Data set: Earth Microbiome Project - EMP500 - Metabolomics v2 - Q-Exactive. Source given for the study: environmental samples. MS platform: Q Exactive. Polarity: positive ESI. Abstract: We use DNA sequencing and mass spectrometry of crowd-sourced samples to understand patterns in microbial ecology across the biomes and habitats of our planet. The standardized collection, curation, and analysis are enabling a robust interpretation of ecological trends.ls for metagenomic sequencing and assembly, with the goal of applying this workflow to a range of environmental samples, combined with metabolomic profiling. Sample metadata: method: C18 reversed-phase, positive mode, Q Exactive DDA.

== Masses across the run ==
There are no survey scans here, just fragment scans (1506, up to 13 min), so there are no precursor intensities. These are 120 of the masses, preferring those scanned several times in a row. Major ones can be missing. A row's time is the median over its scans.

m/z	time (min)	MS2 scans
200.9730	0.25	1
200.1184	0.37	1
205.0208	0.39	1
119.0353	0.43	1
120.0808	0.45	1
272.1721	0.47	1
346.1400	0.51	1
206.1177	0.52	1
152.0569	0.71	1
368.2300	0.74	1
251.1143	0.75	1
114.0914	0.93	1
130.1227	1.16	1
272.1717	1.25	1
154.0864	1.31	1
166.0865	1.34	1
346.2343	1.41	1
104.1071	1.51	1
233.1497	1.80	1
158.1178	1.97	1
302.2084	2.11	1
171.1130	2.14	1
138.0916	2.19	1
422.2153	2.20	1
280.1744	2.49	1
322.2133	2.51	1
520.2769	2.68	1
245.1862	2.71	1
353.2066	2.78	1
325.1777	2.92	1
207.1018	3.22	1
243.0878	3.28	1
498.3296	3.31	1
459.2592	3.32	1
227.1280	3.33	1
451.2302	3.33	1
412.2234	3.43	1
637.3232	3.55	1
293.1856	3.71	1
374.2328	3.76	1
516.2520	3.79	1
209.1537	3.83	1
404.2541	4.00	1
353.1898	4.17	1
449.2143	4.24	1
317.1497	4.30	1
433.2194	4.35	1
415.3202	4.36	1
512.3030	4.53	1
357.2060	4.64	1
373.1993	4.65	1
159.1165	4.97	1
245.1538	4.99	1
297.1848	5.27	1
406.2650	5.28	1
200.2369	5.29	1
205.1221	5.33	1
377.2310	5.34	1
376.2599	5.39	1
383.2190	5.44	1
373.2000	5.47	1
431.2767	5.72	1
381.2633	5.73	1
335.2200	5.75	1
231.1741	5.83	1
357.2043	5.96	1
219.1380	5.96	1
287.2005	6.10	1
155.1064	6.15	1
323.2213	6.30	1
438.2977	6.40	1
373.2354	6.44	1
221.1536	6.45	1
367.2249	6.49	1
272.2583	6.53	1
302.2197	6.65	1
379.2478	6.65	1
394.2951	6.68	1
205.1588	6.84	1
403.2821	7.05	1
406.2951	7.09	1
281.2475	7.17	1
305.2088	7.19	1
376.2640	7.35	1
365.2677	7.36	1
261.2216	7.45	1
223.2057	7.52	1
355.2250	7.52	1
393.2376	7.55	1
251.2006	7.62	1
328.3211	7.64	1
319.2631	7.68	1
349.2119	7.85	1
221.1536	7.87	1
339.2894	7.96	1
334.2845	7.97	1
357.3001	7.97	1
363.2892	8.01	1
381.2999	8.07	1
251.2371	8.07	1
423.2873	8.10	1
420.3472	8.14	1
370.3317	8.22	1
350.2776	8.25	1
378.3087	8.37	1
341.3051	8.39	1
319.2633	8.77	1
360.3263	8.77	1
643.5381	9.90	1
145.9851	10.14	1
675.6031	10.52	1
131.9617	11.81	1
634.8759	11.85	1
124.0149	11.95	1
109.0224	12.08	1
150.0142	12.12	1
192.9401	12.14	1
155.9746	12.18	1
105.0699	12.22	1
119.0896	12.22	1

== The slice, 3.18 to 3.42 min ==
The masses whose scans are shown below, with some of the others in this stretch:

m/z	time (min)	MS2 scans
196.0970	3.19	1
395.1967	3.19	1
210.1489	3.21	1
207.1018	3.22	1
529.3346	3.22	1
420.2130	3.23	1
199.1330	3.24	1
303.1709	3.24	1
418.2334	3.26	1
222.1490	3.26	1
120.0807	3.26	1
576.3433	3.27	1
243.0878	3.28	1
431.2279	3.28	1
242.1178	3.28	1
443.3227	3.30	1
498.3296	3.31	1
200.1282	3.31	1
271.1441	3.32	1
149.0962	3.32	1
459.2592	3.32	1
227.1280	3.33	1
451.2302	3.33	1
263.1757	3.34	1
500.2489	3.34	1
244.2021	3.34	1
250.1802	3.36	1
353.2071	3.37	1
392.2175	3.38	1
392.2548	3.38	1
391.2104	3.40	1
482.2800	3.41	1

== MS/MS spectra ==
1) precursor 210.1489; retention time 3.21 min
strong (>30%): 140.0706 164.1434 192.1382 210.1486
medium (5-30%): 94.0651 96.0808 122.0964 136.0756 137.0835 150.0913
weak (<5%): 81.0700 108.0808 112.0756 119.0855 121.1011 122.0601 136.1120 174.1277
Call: Ion C12H20NO2+, likely [M+H]+ of C12H19NO2; structure open. (p = 0.82).
Peaks: 81.0700 C6H9+; 94.0651 C6H8N+; 96.0808 C6H10N+; 108.0808 C7H10N+; 119.0855 C9H11+ (C3H9NO2 lost); 122.0964 C8H12N+ (C4H8O2 lost); 136.0756 C8H10NO+ (C4H10O lost); 137.0835 C8H11NO+•; 140.0706 C7H10NO2+ (C5H10 lost); 150.0913 C9H12NO+ (C3H8O lost); 164.1434 C11H18N+ (CH2O2 lost); 174.1277 C12H16N+ (2 H2O lost); 192.1382 C12H18NO+ (H2O lost); 210.1486 C12H20NO2+ precursor

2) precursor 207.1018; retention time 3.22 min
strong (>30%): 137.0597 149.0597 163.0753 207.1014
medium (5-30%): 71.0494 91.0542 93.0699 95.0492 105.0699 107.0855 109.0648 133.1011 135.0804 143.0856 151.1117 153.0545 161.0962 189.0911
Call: Ion formula C12H15O3+; adduct and structure open. (p = 1.00).
Peaks: 71.0494 C4H7O+; 91.0542 C7H7+; 93.0699 C7H9+; 95.0492 C6H7O+; 105.0699 C8H9+; 107.0855 C8H11+; 109.0648 C7H9O+ (C5H6O2 lost); 135.0804 C9H11O+ (C3H4O2 lost); 137.0597 C8H9O2+ (C4H6O lost); 143.0856 C11H11+ (CH2O2 + H2O lost); 149.0597 C9H9O2+ (C3H6O lost); 151.1117 C10H15O+ (C2O2 lost); 153.0545 C8H9O3+ (C4H6 lost); 161.0962 C11H13O+ (CH2O2 lost); 163.0753 C10H11O2+ (C2H4O lost); 189.0911 C12H13O2+ (H2O lost); 207.1014 C12H15O3+ precursor

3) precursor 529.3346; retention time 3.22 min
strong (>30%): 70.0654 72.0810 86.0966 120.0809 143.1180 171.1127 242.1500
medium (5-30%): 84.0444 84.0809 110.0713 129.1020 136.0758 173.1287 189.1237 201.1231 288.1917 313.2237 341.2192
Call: Small ions: 173.1287 C8H17N2O2+, 171.1127 C8H15N2O2+, 143.1180 C7H15N2O+, 136.0758 C8H10NO+, 129.1020 C6H13N2O+, 120.0809 C8H10N+, 110.0713 C5H8N3+, 86.0966 C5H12N+, 84.0809 C5H10N+, 84.0444 C4H6NO+, 72.0810 C4H10N+, 70.0654 C4H8N+. Commonly read as 136.0758 (tyrosine immonium), 120.0809 (phenylalanine immonium), 86.0966 (leucine or isoleucine immonium), though other structures fit. Candidate ion formulas, none certain: C24H45N6O7+, score 0.16.

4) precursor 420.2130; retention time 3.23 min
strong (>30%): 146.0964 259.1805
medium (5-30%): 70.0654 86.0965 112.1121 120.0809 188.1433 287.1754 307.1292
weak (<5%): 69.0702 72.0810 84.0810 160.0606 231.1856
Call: Best ion formula, uncertain: C21H30N3O6+. (p = 0.52).
Peaks: 70.0654 C4H8N+; 86.0965 C5H12N+; 112.1121 C7H14N+; 120.0809 C8H10N+; 146.0964 C10H12N+; 188.1433 C13H18N+; 259.1805 C16H23N2O+; 287.1754 C17H23N2O2+; 307.1292 C15H19N2O5+

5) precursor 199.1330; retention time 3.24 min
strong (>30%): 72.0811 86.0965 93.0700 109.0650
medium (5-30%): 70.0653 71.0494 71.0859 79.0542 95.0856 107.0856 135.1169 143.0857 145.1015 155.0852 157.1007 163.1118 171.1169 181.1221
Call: Neutral losses: H2O to 181.1221, 2 H2O to 163.1118, 3 H2O to 145.1015, CH2O2 + H2O to 135.1169. Small ions: 135.1169 C10H15+, 109.0650 C7H9O+, 107.0856 C8H11+, 95.0856 C7H11+, 93.0700 C7H9+, 79.0542 C6H7+, 71.0859 C5H11+, 71.0494 C4H7O+.

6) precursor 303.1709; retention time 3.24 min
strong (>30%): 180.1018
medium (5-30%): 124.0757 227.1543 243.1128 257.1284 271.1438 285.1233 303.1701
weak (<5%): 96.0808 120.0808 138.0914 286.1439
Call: Best ion formula, uncertain: C17H23N2O3+. (p = 0.75).
Peaks: 124.0757 C7H10NO+; 138.0914 C8H12NO+; 180.1018 C10H14NO2+; 227.1543 C15H19N2+ (C2H4O3 lost); 243.1128 C14H15N2O2+ (C3H8O lost); 257.1284 C15H17N2O2+ (C2H6O lost); 271.1438 C16H19N2O2+ (CH4O lost); 303.1701 C17H23N2O3+ precursor

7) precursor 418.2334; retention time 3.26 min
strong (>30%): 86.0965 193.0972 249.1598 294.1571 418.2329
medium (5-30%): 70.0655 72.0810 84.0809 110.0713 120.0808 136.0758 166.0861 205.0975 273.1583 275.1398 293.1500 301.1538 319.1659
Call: Candidate ion formulas, none certain: C22H32N3O5+, score 0.61. If right, neutral C22H31N3O5, [M+H]+. If C22H32N3O5+: peaks explained: 319.1659 C17H23N2O4+, 301.1538 C17H21N2O3+, 293.1500 C15H21N2O4+, 275.1398 C15H19N2O3+, 249.1598 C14H21N2O2+, 205.0975 C11H13N2O2+, 193.0972 C10H13N2O2+, 166.0861 C9H12NO2+, 136.0758 C8H10NO+, 120.0808 C8H10N+, 110.0713 C5H8N3+, 86.0965 C5H12N+, 84.0809 C5H10N+, 72.0810 C4H10N+, 70.0655 C4H8N+.

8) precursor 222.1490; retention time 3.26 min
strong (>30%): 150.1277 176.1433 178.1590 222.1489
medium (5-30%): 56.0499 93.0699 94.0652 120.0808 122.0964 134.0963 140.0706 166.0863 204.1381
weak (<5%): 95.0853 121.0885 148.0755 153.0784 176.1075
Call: Ion formula C13H20NO2+; adduct and structure open. (p = 0.98).
Peaks: 56.0499 C3H6N+; 93.0699 C7H9+; 94.0652 C6H8N+; 95.0853 C7H11+; 120.0808 C8H10N+; 122.0964 C8H12N+; 134.0963 C9H12N+ (C4H8O2 lost); 140.0706 C7H10NO2+ (C6H10 lost); 148.0755 C9H10NO+ (C4H10O lost); 150.1277 C10H16N+ (C3H4O2 lost); 166.0863 C9H12NO2+ (C4H8 lost); 176.1075 C11H14NO+ (C2H6O lost); 176.1433 C12H18N+ (CH2O2 lost); 178.1590 C12H20N+ (CO2 lost); 204.1381 C13H18NO+ (H2O lost); 222.1489 C13H20NO2+ precursor

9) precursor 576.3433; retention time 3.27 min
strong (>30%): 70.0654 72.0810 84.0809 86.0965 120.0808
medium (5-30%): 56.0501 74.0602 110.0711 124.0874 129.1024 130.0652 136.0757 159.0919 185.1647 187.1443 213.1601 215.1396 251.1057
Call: Small ions: 159.0919 C10H11N2+, 136.0757 C8H10NO+, 130.0652 C9H8N+, 129.1024 C6H13N2O+, 120.0808 C8H10N+, 110.0711 C5H8N3+, 86.0965 C5H12N+, 84.0809 C5H10N+, 74.0602 C3H8NO+, 72.0810 C4H10N+, 70.0654 C4H8N+, 56.0501 C3H6N+. Commonly read as 159.0919 (tryptophan immonium), 130.0652 (indole methylene), 120.0808 (phenylalanine immonium), though other structures fit. Candidate ion formulas, none certain: C34H46N3O5+, score 0.28.

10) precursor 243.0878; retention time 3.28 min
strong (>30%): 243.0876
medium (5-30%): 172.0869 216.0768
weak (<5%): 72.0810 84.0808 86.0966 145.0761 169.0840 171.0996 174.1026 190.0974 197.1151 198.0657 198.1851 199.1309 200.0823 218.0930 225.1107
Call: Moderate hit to lumichrome, Cc1cc2nc3nc(O)nc(O)c3nc2cc1C; C12H10N4O2 as [M+H]+. The formula is firmer than the structure.
Peaks: 172.0869 C10H10N3+ (C2HNO2 lost); 198.0657 C11H8N3O+ (CH3NO lost); 200.0823 C11H10N3O+ (HNCO lost); 216.0768 C11H10N3O2+ (HCN lost); 243.0876 C12H11N4O2+ precursor

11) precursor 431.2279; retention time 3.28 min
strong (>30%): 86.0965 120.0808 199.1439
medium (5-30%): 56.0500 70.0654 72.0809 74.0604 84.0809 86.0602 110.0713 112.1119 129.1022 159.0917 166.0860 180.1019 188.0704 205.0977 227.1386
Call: Best ion formula, uncertain: C22H31N4O5+. (p = 0.74).
Peaks: 56.0500 C3H6N+; 70.0654 C4H8N+; 72.0809 C4H10N+; 74.0604 C3H8NO+; 84.0809 C5H10N+; 86.0602 C4H8NO+; 86.0965 C5H12N+; 110.0713 C5H8N3+; 112.1119 C7H14N+; 120.0808 C8H10N+; 129.1022 C6H13N2O+; 159.0917 C10H11N2+; 166.0860 C9H12NO2+; 180.1019 C10H14NO2+; 188.0704 C11H10NO2+; 199.1439 C10H19N2O2+; 205.0977 C11H13N2O2+; 227.1386 C11H19N2O3+

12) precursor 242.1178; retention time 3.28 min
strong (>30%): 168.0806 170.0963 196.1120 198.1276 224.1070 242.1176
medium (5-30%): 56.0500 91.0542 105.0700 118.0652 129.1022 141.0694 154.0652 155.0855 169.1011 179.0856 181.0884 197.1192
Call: Ion C15H16NO2+, likely [M+H]+ of C15H15NO2; structure open. (p = 0.83).
Peaks: 56.0500 C3H6N+; 91.0542 C7H7+; 105.0700 C8H9+; 118.0652 C8H8N+; 141.0694 C11H9+; 154.0652 C11H8N+ (C4H8O2 lost); 155.0855 C12H11+ (C3H5NO2 lost); 168.0806 C12H10N+ (C3H6O2 lost); 169.1011 C13H13+ (C2H3NO2 lost); 170.0963 C12H12N+ (C3H4O2 lost); 179.0856 C14H11+ (CH5NO2 lost); 181.0884 C13H11N+•; 196.1120 C14H14N+ (CH2O2 lost); 198.1276 C14H16N+ (CO2 lost); 224.1070 C15H14NO+ (H2O lost); 242.1176 C15H16NO2+ precursor

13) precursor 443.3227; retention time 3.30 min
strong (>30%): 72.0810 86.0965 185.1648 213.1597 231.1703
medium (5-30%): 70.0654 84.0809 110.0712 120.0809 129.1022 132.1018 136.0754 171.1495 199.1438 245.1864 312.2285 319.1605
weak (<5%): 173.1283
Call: Ion C22H43N4O5+, likely [M+H]+ of C22H42N4O5; structure open. (p = 0.98). Likely class: Polypeptides.
Peaks: 70.0654 C4H8N+; 72.0810 C4H10N+; 84.0809 C5H10N+; 86.0965 C5H12N+; 110.0712 C5H8N3+; 120.0809 C8H10N+; 129.1022 C6H13N2O+; 132.1018 C6H14NO2+; 136.0754 C8H10NO+; 171.1495 C9H19N2O+; 173.1283 C8H17N2O2+; 185.1648 C10H21N2O+; 199.1438 C10H19N2O2+; 213.1597 C11H21N2O2+; 231.1703 C11H23N2O3+; 245.1864 C12H25N2O3+; 312.2285 C16H30N3O3+

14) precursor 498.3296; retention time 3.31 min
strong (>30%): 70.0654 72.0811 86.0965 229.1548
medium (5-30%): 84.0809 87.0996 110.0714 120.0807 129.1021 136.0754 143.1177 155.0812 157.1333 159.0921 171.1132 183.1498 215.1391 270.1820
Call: Tentatively CCC(C)C(N)C(=O)NC(C(=O)N1CCCC1C(=O)NC(C(=O)NC(C)C(=O)O)C(C)C)C(C)C or a related isomer (C24H43N5O6, [M+H]+). (p = 0.50). Likely class: Polypeptides.
Peaks: 70.0654 C4H8N+; 72.0811 C4H10N+; 84.0809 C5H10N+; 86.0965 C5H12N+; 110.0714 C5H8N3+; 120.0807 C8H10N+; 129.1021 C6H13N2O+; 136.0754 C8H10NO+; 143.1177 C7H15N2O+; 155.0812 C7H11N2O2+; 157.1333 C8H17N2O+; 159.0921 C10H11N2+; 171.1132 C8H15N2O2+; 183.1498 C10H19N2O+; 215.1391 C10H19N2O3+; 229.1548 C11H21N2O3+; 270.1820 C13H24N3O3+

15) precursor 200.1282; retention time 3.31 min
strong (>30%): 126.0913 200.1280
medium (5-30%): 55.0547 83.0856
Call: Ion formula C10H18NO3+; adduct and structure open. (p = 1.00).
Peaks: 55.0547 C4H7+; 83.0856 C6H11+; 126.0913 C7H12NO+ (C3H6O2 lost); 200.1280 C10H18NO3+ precursor

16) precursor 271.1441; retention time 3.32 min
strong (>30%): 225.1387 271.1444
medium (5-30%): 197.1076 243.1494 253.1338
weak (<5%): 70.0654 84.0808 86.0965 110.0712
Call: Ion C16H19N2O2+, likely [M+H]+ of C16H18N2O2; structure open. (p = 0.93).
Peaks: 197.1076 C13H13N2+ (C3H6O2 lost); 225.1387 C15H17N2+ (CH2O2 lost); 243.1494 C15H19N2O+ (CO lost); 253.1338 C16H17N2O+ (H2O lost); 271.1444 C16H19N2O2+ precursor

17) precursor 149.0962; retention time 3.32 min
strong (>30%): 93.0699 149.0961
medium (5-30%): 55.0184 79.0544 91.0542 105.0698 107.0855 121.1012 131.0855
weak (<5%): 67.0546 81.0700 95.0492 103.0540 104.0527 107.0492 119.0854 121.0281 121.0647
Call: Ion formula C10H13O+; adduct and structure open. (p = 1.00).
Peaks: 55.0184 C3H3O+ (C7H10 lost); 67.0546 C5H7+ (C5H6O lost); 79.0544 C6H7+ (C4H6O lost); 91.0542 C7H7+ (C3H6O lost); 93.0699 C7H9+ (C3H4O lost); 95.0492 C6H7O+ (C4H6 lost); 103.0540 C8H7+ (C2H6O lost); 105.0698 C8H9+ (C2H4O lost); 107.0492 C7H7O+ (C3H6 lost); 107.0855 C8H11+ (C2H2O lost); 121.0647 C8H9O+ (C2H4 lost); 131.0855 C10H11+ (H2O lost); 149.0961 C10H13O+ precursor
Candidates for C10H14O2 [M+H-H2O]+, with the chance of each: 4-cyclohexa-1,5-dien-1-ylbutanoic acid, O=C(O)CCCC1=CCCC=C1, p=4%; something else, p=96%

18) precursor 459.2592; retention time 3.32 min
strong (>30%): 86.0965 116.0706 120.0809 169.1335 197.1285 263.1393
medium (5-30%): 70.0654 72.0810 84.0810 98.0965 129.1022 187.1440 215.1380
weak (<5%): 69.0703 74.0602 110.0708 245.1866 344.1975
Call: Ion C24H35N4O5+, likely [M+H]+ of C24H34N4O5; structure open. (p = 0.96). Likely class: Polypeptides.
Peaks: 69.0703 C5H9+; 70.0654 C4H8N+; 72.0810 C4H10N+; 84.0810 C5H10N+; 86.0965 C5H12N+; 98.0965 C6H12N+; 110.0708 C5H8N3+; 116.0706 C5H10NO2+; 120.0809 C8H10N+; 129.1022 C6H13N2O+; 169.1335 C9H17N2O+; 187.1440 C9H19N2O2+; 197.1285 C10H17N2O2+; 245.1866 C12H25N2O3+; 263.1393 C14H19N2O3+; 344.1975 C19H26N3O3+
Candidates for C24H34N4O5 [M+H]+, with the chance of each: CC(C)C(N)C(=O)N1CCCC1C(=O)NC(Cc1ccccc1)C(=O)N1CCCC1C(=O)O (in silico), p=18%; something else, p=82%

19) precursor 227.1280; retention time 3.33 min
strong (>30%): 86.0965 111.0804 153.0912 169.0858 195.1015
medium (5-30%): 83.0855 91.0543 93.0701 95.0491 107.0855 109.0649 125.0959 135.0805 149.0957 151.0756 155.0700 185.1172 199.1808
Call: Neutral losses: CH4O to 195.1015, C2H2O to 185.1172. Small ions: 155.0700 C8H11O3+, 151.0756 C9H11O2+, 135.0805 C9H11O+, 125.0959 C8H13O+, 111.0804 C7H11O+, 109.0649 C7H9O+, 107.0855 C8H11+, 95.0491 C6H7O+, 93.0701 C7H9+, 91.0543 C7H7+, 86.0965 C5H12N+, 83.0855 C6H11+. Commonly read as 86.0965 (leucine or isoleucine immonium), though other structures fit.

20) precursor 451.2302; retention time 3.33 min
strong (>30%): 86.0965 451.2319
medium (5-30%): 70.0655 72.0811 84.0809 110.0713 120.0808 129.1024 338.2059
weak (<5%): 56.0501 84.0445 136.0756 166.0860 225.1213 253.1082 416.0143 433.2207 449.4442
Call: Neutral losses: H2O to 433.2207. Small ions: 136.0756 C8H10NO+, 129.1024 C6H13N2O+, 120.0808 C8H10N+, 110.0713 C5H8N3+, 86.0965 C5H12N+, 84.0809 C5H10N+, 84.0445 C4H6NO+, 72.0811 C4H10N+, 70.0655 C4H8N+, 56.0501 C3H6N+. Commonly read as 120.0808 (phenylalanine immonium), 110.0713 (histidine immonium), 86.0965 (leucine or isoleucine immonium), though other structures fit. Candidate ion formulas, none certain: C20H31N6O6+, score 0.17.

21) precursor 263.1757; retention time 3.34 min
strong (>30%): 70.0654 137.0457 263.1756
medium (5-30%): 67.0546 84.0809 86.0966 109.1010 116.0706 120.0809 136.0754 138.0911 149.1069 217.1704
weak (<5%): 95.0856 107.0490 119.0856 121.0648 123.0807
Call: Best ion formula, uncertain: C15H23N2O2+. A better scan would help confirm this. (p = 0.78).
Peaks: 67.0546 C5H7+; 70.0654 C4H8N+; 84.0809 C5H10N+; 86.0966 C5H12N+; 95.0856 C7H11+; 107.0490 C7H7O+; 109.1010 C8H13+; 116.0706 C5H10NO2+; 119.0856 C9H11+; 120.0809 C8H10N+; 121.0648 C8H9O+; 123.0807 C8H11O+; 136.0754 C8H10NO+; 138.0911 C8H12NO+; 149.1069 C9H13N2+; 217.1704 C14H21N2+ (CH2O2 lost); 263.1756 C15H23N2O2+ precursor

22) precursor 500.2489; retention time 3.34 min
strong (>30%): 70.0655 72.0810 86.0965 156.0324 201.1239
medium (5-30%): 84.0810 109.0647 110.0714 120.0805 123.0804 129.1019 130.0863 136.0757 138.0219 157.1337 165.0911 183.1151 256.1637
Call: Small ions: 157.1337 C8H17N2O+, 136.0757 C8H10NO+, 130.0863 C6H12NO2+, 123.0804 C8H11O+, 120.0805 C8H10N+, 110.0714 C5H8N3+, 109.0647 C7H9O+, 86.0965 C5H12N+, 84.0810 C5H10N+, 72.0810 C4H10N+, 70.0655 C4H8N+. Commonly read as 120.0805 (phenylalanine immonium), 86.0965 (leucine or isoleucine immonium), 84.0810 (lysine or pipecolate immonium), though other structures fit.

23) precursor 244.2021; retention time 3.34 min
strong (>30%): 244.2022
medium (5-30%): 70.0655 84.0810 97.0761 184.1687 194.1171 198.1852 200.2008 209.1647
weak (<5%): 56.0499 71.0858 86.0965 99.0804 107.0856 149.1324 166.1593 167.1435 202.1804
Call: Level 4: C12H25N3O2 | [M+H]+.
Peaks: 56.0499 C3H6N+; 70.0655 C4H8N+; 71.0858 C5H11+; 84.0810 C5H10N+; 86.0965 C5H12N+; 97.0761 C5H9N2+; 107.0856 C8H11+; 149.1324 C11H17+; 166.1593 C11H20N+ (CH6N2O2 lost); 167.1435 C11H19O+ (CH7N3O lost); 184.1687 C11H22NO+ (CH4N2O lost); 202.1804 C11H24NO2+ (CH2N2 lost); 209.1647 C12H21N2O+ (H2O + NH3 lost); 244.2022 C12H26N3O2+ precursor

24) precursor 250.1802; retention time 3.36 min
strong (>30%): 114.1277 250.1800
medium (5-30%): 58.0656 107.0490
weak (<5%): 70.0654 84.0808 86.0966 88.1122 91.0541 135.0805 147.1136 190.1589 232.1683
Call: Ion C15H24NO2+, likely [M+H]+ of C15H23NO2; structure open. (p = 0.93).
Peaks: 58.0656 C3H8N+; 84.0808 C5H10N+; 107.0490 C7H7O+; 114.1277 C7H16N+; 250.1800 C15H24NO2+ precursor

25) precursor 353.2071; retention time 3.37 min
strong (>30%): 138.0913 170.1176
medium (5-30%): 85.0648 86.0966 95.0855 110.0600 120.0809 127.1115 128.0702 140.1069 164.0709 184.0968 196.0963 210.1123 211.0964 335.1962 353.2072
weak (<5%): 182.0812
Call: Best ion formula, uncertain: C18H29N2O5+. A better scan would help confirm this. (p = 0.85).
Peaks: 85.0648 C5H9O+; 86.0966 C5H12N+; 95.0855 C7H11+; 110.0600 C6H8NO+; 120.0809 C8H10N+; 127.1115 C8H15O+; 128.0702 C6H10NO2+; 138.0913 C8H12NO+; 140.1069 C8H14NO+; 164.0709 C9H10NO2+; 170.1176 C9H16NO2+; 182.0812 C9H12NO3+; 184.0968 C9H14NO3+; 196.0963 C10H14NO3+; 210.1123 C11H16NO3+; 211.0964 C11H15O4+; 335.1962 C18H27N2O4+ (H2O lost); 353.2072 C18H29N2O5+ precursor

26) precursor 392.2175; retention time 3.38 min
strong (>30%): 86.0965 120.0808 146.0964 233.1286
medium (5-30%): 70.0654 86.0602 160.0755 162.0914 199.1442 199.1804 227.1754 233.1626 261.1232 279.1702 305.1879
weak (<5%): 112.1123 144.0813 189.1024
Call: Ion C20H30N3O5+, likely [M+H]+ of C20H29N3O5; structure open. (p = 0.85).
Peaks: 70.0654 C4H8N+; 86.0602 C4H8NO+; 86.0965 C5H12N+; 112.1123 C7H14N+; 120.0808 C8H10N+; 144.0813 C10H10N+; 146.0964 C10H12N+; 160.0755 C10H10NO+; 162.0914 C10H12NO+; 189.1024 C11H13N2O+; 199.1442 C10H19N2O2+; 199.1804 C11H23N2O+; 227.1754 C12H23N2O2+; 233.1286 C13H17N2O2+; 261.1232 C14H17N2O3+; 279.1702 C15H23N2O3+

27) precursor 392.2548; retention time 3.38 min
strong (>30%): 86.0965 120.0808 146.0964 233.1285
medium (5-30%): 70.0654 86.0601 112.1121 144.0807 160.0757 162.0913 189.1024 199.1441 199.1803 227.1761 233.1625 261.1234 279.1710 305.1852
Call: Ion C21H34N3O4+, likely [M+H]+ of C21H33N3O4; structure open. (p = 0.83).
Peaks: 70.0654 C4H8N+; 86.0601 C4H8NO+; 86.0965 C5H12N+; 112.1121 C7H14N+; 120.0808 C8H10N+; 144.0807 C10H10N+; 146.0964 C10H12N+; 160.0757 C10H10NO+; 162.0913 C10H12NO+; 189.1024 C11H13N2O+; 199.1441 C10H19N2O2+; 199.1803 C11H23N2O+; 227.1761 C12H23N2O2+; 233.1285 C13H17N2O2+; 261.1234 C14H17N2O3+; 279.1710 C15H23N2O3+; 305.1852 C17H25N2O3+ (C4H9NO lost)
Candidates for C21H33N3O4 [M+H]+, with the chance of each: Leu-Leu-Phe, CC(C)CC(N)C(=O)NC(CC(C)C)C(=O)NC(Cc1ccccc1)C(=O)O, p=23%; Ile-Leu-Phe, CCC(C)C(N)C(=O)NC(CC(C)C)C(=O)NC(Cc1ccccc1)C(=O)O, p=6%; Leu-Phe-Leu, CC(C)CC(N)C(=O)NC(Cc1ccccc1)C(=O)NC(CC(C)C)C(=O)O, p=6%; Leu-Ile-Phe, CCC(C)C(NC(=O)C(N)CC(C)C)C(=O)NC(Cc1ccccc1)C(=O)O, p=6%; Ile-Phe-Leu, CCC(C)C(N)C(=O)NC(Cc1ccccc1)C(=O)NC(CC(C)C)C(=O)O, p=4%; something else, p=55%

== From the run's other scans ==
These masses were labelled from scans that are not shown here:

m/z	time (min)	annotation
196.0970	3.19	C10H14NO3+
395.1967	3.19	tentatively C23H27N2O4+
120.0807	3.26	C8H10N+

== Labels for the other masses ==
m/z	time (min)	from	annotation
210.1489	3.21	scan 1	probably C12H19NO2 [M+H]+
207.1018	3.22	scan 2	C12H15O3+
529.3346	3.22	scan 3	not assigned
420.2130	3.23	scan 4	tentatively C21H30N3O6+
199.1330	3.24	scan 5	not assigned
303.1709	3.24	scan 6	tentatively C17H23N2O3+
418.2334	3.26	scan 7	not assigned
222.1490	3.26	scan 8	C13H20NO2+
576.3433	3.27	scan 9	not assigned
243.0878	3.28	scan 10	tentatively lumichrome or an isomer, C12H10N4O2 [M+H]+
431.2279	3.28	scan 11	tentatively C22H31N4O5+
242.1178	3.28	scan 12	probably C15H15NO2 [M+H]+
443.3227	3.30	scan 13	probably C22H42N4O5 [M+H]+
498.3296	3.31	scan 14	tentatively CCC(C)C(N)C(=O)NC(C(=O)N1CCCC1C(=O)NC(C(=O)NC(C)C(=O)O)C(C)C)C(C)C or an isomer, C24H43N5O6 [M+H]+
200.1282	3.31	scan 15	C10H18NO3+
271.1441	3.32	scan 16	probably C16H18N2O2 [M+H]+
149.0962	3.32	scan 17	C10H13O+
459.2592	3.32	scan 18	probably C24H34N4O5 [M+H]+
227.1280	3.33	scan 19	not assigned
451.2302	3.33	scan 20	not assigned
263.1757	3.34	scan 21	tentatively C15H23N2O2+
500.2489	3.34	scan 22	not assigned
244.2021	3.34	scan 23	probably C12H25N3O2 [M+H]+
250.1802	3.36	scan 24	probably C15H23NO2 [M+H]+
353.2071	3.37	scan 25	tentatively C18H29N2O5+
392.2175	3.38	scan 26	probably C20H29N3O5 [M+H]+
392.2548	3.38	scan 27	probably C21H33N3O4 [M+H]+
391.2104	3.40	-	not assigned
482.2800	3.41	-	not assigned